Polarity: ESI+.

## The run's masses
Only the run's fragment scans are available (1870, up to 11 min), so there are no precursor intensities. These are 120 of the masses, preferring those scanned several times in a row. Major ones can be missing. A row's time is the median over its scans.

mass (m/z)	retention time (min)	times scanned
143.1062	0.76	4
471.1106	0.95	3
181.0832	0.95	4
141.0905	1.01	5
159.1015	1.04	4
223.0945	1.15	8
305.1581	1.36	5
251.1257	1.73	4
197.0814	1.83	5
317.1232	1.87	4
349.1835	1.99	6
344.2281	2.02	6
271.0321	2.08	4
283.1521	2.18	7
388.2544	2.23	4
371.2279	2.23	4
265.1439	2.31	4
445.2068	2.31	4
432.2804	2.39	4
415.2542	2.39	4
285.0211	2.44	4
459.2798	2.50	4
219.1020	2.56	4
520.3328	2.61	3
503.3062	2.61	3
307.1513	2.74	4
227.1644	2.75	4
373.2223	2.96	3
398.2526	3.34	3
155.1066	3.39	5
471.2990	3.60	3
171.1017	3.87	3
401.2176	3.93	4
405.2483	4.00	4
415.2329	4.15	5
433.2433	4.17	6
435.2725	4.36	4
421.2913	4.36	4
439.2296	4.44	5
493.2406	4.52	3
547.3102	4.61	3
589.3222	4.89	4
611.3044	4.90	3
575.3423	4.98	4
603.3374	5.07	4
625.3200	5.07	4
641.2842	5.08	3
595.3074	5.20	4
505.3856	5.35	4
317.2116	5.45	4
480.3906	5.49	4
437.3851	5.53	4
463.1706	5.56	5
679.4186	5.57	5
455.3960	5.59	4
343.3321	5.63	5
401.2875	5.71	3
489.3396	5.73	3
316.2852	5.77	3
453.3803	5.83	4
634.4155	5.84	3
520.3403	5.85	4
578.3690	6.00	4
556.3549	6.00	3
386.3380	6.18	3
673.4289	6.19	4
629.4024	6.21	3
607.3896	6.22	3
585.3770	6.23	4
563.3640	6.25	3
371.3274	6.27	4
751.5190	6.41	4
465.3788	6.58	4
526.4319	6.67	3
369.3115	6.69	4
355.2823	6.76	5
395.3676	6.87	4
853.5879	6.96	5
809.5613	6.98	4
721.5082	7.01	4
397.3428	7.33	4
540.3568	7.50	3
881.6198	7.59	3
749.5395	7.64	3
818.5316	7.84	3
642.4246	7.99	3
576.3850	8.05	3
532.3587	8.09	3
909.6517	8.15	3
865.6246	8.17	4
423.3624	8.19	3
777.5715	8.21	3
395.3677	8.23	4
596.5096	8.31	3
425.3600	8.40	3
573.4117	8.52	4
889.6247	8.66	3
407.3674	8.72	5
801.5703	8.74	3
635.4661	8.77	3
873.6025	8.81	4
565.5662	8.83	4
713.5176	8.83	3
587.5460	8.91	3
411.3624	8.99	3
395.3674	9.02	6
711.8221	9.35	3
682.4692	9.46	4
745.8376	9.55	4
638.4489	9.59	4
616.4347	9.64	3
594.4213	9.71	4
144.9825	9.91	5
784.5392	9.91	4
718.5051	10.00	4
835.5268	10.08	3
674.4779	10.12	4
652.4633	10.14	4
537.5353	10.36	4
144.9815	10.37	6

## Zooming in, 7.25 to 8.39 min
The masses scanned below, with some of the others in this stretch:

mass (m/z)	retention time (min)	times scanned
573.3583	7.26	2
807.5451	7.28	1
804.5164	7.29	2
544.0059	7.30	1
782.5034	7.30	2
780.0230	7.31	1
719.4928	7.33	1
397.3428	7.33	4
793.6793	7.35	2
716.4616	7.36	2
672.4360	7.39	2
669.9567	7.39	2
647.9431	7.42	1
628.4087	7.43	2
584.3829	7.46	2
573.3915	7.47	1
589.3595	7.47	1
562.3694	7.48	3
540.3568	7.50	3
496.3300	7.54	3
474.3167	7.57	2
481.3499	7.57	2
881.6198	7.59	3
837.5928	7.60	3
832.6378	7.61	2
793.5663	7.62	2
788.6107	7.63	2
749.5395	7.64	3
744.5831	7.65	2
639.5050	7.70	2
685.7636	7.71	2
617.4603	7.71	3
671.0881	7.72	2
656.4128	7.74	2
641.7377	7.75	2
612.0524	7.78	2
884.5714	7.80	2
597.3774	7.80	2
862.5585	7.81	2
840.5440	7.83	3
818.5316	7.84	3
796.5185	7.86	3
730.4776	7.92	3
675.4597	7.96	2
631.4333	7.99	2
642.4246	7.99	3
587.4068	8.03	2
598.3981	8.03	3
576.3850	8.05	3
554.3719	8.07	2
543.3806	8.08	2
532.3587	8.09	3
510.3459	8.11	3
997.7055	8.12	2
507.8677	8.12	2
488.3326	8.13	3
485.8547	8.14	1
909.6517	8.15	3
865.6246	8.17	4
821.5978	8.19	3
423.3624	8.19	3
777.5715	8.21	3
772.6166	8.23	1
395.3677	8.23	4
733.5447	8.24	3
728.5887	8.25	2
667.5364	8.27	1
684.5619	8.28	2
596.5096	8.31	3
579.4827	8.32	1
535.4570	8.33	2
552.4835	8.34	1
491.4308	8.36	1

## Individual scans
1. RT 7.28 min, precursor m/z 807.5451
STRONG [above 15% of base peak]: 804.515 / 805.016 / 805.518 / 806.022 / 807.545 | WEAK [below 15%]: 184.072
Best ion formula, uncertain: C40H80NaO14+. This ion alone may not settle the call.

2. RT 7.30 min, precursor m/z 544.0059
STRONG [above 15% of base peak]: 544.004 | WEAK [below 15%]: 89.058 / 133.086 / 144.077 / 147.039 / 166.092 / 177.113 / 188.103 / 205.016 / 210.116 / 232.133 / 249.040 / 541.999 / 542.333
Fragments with one fitting formula: 144.077 C5H10N3O2+, 133.086 C6H13O3+.

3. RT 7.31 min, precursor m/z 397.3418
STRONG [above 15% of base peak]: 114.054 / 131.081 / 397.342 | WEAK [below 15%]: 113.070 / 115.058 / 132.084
Ion C23H45N2O3+, likely [M+H]+ of C23H44N2O3; structure open.
Peaks:
  114.054 = C5H8NO2+
  131.081 = C5H11N2O2+
  397.342 = precursor
Ranked candidates for C23H44N2O3 [M+H]+:
  CCCCCCCCCCCCCCCCCC(=O)NCCN1CCOC1=O (in silico): 0.16
  none of these: 0.84

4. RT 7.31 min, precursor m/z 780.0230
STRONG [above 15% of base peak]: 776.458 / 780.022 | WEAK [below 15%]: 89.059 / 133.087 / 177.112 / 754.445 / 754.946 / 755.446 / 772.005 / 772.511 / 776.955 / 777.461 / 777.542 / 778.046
Fragments with one fitting formula: 89.059 C4H9O2+.

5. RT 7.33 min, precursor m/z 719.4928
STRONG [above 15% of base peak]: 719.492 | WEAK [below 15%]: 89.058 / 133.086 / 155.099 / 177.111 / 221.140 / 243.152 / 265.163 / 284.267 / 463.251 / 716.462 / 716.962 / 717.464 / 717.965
Best ion formula, uncertain: C36H72NaO12+.

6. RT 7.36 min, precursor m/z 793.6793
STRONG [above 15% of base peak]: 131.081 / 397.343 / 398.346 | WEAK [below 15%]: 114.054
Comes out with scan 3, and together they fit one molecule, C23H44N2O3, as [M+H]+ there and [2M+H]+ here. Going by this scan only: The ion at 397.343 would be the monomer if this is a proton-bound dimer. Fragments with one fitting formula: 131.081 C5H11N2O2+, 114.054 C5H8NO2+.

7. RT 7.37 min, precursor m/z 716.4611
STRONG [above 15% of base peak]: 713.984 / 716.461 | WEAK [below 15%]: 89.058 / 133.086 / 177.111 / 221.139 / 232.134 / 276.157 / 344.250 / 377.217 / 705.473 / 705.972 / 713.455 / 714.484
Best ion formula, uncertain: C34H70NO12S+. This scan alone may not settle the call.

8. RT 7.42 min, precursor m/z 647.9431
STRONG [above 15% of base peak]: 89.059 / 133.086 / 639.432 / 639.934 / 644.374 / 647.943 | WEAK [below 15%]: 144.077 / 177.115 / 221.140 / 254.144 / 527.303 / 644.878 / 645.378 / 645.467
Fragments with one fitting formula: 133.086 C6H13O3+, 89.059 C4H9O2+.

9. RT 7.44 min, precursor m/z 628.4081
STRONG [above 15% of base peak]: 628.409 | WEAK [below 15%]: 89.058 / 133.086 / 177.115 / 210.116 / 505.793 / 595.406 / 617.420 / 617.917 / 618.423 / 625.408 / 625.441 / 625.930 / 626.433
Best ion formula, uncertain: C30H62NO10S+. This scan alone may not settle the call.

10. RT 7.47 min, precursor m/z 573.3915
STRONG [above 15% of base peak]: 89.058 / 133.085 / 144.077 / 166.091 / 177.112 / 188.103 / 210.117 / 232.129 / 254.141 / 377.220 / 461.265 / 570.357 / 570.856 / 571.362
Fragments with one fitting formula: 144.077 C5H10N3O2+.

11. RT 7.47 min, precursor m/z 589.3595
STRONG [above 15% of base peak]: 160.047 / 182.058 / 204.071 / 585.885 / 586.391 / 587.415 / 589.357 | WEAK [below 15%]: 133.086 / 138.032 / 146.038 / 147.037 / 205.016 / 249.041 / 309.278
Fragments with one fitting formula: 133.086 C6H13O3+.

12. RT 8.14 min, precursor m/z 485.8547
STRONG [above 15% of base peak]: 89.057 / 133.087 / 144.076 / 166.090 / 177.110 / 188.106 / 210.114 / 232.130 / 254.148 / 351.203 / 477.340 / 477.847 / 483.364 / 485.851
No confident match or formula.

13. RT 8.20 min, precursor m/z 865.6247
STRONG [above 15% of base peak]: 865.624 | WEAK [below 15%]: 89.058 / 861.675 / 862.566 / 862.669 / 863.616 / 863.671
Best ion formula, uncertain: C44H90NaO14+. This ion alone may not settle the call.

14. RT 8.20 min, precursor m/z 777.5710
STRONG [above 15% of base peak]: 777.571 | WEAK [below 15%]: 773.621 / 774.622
Best ion formula, uncertain: C40H82NaO12+. This ion alone may not settle the call.

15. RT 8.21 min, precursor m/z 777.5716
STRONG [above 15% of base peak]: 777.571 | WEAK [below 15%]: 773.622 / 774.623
Ion formula C40H82NaO12+; adduct and structure open. This ion alone may not settle the call.

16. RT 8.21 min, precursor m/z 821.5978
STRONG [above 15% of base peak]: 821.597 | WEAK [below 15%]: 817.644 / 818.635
Best ion formula, uncertain: C42H86NaO13+. This ion alone may not settle the call.

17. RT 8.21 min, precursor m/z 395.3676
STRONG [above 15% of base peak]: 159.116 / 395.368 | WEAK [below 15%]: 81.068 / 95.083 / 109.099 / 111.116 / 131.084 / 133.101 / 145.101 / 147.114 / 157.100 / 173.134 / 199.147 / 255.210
Ion formula C29H47+; adduct and structure open. This scan alone may not settle the call.
Peaks:
  133.101 = C10H13+
  145.101 = C11H13+
  159.116 = C12H15+
  199.147 = C15H19+
  255.210 = C19H27+
  395.368 = precursor

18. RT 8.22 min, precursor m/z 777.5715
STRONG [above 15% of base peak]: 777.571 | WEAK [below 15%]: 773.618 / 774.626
Ion formula C40H82NaO12+; adduct and structure open. This ion alone may not settle the call.

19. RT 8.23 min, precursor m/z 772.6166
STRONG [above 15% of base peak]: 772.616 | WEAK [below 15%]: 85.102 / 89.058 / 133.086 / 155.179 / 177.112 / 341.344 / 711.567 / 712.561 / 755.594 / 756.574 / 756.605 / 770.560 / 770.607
Ion formula C40H86NO12+; adduct and structure open. This scan alone may not settle the call.

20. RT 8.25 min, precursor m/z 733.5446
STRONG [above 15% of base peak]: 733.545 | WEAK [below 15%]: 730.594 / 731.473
Best ion formula, uncertain: C38H78NaO11+. This ion alone may not settle the call.

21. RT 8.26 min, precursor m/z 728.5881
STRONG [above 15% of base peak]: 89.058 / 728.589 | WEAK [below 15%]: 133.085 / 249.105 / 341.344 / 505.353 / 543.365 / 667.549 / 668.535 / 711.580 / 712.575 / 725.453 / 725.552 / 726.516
Ion formula C38H82NO11+; adduct and structure open. This scan alone may not settle the call.

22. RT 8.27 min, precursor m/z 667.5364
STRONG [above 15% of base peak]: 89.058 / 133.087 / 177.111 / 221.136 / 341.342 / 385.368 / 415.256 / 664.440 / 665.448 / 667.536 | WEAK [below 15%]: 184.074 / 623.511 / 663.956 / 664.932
Best ion formula, uncertain: C36H75O10+. This scan alone may not settle the call.

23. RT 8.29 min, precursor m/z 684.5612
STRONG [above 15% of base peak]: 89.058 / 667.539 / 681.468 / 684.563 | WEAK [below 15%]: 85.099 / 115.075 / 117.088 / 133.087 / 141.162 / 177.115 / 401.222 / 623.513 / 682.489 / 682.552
Best ion formula, uncertain: C36H78NO10+.

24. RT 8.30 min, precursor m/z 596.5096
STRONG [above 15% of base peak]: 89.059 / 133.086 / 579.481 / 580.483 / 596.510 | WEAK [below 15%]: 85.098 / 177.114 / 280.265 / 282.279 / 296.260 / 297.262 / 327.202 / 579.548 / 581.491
Best ion formula, uncertain: C32H70NO8+. This scan alone may not settle the call.
Peaks:
  282.279 = C18H36NO+
  327.202 = C14H31O8+
  579.481 = C32H67O8+
  596.510 = precursor
Ranked candidates for C32H66O8 [M+NH4]+:
  CCCCCCCCCCCCCCCCCCOCCOCCOCCOCCOCCOCCOCCO: 0.17
  none of these: 0.83

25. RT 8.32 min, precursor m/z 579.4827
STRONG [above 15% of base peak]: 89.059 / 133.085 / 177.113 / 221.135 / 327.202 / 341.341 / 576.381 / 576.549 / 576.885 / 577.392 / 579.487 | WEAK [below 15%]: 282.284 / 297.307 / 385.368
Fragments with one fitting formula: 89.059 C4H9O2+.

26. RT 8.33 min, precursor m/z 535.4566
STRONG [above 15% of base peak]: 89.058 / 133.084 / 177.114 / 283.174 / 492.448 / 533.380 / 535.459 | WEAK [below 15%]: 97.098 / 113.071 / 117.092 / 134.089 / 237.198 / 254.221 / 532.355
Best ion formula, uncertain: C30H63O7+. This scan alone may not settle the call.

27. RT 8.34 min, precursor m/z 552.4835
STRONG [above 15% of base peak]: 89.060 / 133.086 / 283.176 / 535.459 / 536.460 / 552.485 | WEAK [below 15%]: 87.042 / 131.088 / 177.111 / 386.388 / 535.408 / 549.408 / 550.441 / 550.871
Best ion formula, uncertain: C30H66NO7+.

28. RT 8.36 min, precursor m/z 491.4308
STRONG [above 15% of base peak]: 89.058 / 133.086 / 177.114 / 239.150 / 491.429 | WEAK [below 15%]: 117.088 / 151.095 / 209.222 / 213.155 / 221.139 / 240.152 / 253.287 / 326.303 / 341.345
Ion formula C28H59O6+; adduct and structure open. This scan alone may not settle the call.

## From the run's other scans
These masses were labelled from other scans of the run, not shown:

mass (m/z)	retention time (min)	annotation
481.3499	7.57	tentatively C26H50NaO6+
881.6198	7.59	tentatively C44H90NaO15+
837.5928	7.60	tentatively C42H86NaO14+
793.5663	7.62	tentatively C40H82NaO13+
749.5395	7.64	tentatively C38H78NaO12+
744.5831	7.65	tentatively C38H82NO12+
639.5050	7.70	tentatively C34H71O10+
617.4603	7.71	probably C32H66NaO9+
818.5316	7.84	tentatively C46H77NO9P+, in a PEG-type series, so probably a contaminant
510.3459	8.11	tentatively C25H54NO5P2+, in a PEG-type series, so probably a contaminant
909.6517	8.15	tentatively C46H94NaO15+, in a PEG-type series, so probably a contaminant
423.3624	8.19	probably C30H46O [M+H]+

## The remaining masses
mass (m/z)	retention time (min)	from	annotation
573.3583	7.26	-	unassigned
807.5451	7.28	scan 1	tentatively C40H80NaO14+
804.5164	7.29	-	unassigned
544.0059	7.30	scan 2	unassigned
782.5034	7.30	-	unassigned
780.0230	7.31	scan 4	unassigned
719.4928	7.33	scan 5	tentatively C36H72NaO12+
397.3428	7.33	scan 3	probably C23H44N2O3 [M+H]+
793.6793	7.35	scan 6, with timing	probably [2M+H]+ of the molecule that gives 397.3428 (C23H44N2O3)
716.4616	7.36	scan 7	tentatively C34H70NO12S+, in a PEG-type series, so probably a contaminant
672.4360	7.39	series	probably an ethoxylated polymer, in a series with steps of C2H4O
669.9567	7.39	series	probably an ethoxylated polymer, in a series with steps of C2H4O
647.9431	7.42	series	probably an ethoxylated polymer, in a series with steps of C2H4O
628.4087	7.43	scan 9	tentatively C30H62NO10S+, in a PEG-type series, so probably a contaminant
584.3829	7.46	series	probably an ethoxylated polymer, in a series with steps of C2H4O
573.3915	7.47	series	probably an ethoxylated polymer, in a series with steps of C2H4O
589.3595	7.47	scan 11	unassigned
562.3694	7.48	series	probably an ethoxylated polymer, in a series with steps of C2H4O
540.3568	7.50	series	probably an ethoxylated polymer, in a series with steps of C2H4O
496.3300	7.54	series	probably an ethoxylated polymer, in a series with steps of C2H4O
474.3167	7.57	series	probably an ethoxylated polymer, in a series with steps of C2H4O
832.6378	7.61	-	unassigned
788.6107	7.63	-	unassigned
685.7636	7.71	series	probably an ethoxylated polymer, in a series with steps of C2H4O
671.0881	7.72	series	probably an ethoxylated polymer, in a series with steps of C2H4O
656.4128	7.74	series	probably an ethoxylated polymer, in a series with steps of C2H4O
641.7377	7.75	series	probably an ethoxylated polymer, in a series with steps of C2H4O
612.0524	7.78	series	probably an ethoxylated polymer, in a series with steps of C2H4O
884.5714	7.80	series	probably an ethoxylated polymer, in a series with steps of C2H4O
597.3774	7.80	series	probably an ethoxylated polymer, in a series with steps of C2H4O
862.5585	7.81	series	probably an ethoxylated polymer, in a series with steps of C2H4O
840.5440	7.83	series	probably an ethoxylated polymer, in a series with steps of C2H4O
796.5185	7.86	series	probably an ethoxylated polymer, in a series with steps of C2H4O
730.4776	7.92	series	probably an ethoxylated polymer, in a series with steps of C2H4O
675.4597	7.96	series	probably an ethoxylated polymer, in a series with steps of C2H4O
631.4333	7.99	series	probably an ethoxylated polymer, in a series with steps of C2H4O
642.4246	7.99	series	probably an ethoxylated polymer, in a series with steps of C2H4O
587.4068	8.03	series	probably an ethoxylated polymer, in a series with steps of C2H4O
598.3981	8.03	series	probably an ethoxylated polymer, in a series with steps of C2H4O
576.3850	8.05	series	probably an ethoxylated polymer, in a series with steps of C2H4O
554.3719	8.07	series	probably an ethoxylated polymer, in a series with steps of C2H4O
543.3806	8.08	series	probably an ethoxylated polymer, in a series with steps of C2H4O
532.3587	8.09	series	probably an ethoxylated polymer, in a series with steps of C2H4O
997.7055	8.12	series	probably an ethoxylated polymer, in a series with steps of C2H4O
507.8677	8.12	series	probably an ethoxylated polymer, in a series with steps of C2H4O
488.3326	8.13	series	probably an ethoxylated polymer, in a series with steps of C2H4O
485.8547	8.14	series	probably an ethoxylated polymer, in a series with steps of C2H4O
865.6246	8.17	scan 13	tentatively C44H90NaO14+, in a PEG-type series, so probably a contaminant
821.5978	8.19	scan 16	tentatively C42H86NaO13+, in a PEG-type series, so probably a contaminant
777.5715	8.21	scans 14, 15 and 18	tentatively C40H82NaO12+, in a PEG-type series, so probably a contaminant
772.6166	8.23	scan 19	probably C40H86NO12+
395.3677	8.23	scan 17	probably C29H47+
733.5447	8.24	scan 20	tentatively C38H78NaO11+, in a PEG-type series, so probably a contaminant
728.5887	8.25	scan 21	probably C38H82NO11+
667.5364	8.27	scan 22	tentatively C36H75O10+
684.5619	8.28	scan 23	tentatively C36H78NO10+
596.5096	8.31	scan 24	tentatively C32H70NO8+
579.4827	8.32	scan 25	unassigned
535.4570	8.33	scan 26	tentatively C30H63O7+
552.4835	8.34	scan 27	tentatively C30H66NO7+
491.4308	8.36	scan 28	probably C28H59O6+

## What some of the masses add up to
- At 7.33 min, 2 masses probably come from one molecule, C23H44N2O3: 397.3428 [M+H]+ and 793.6793 [2M+H]+.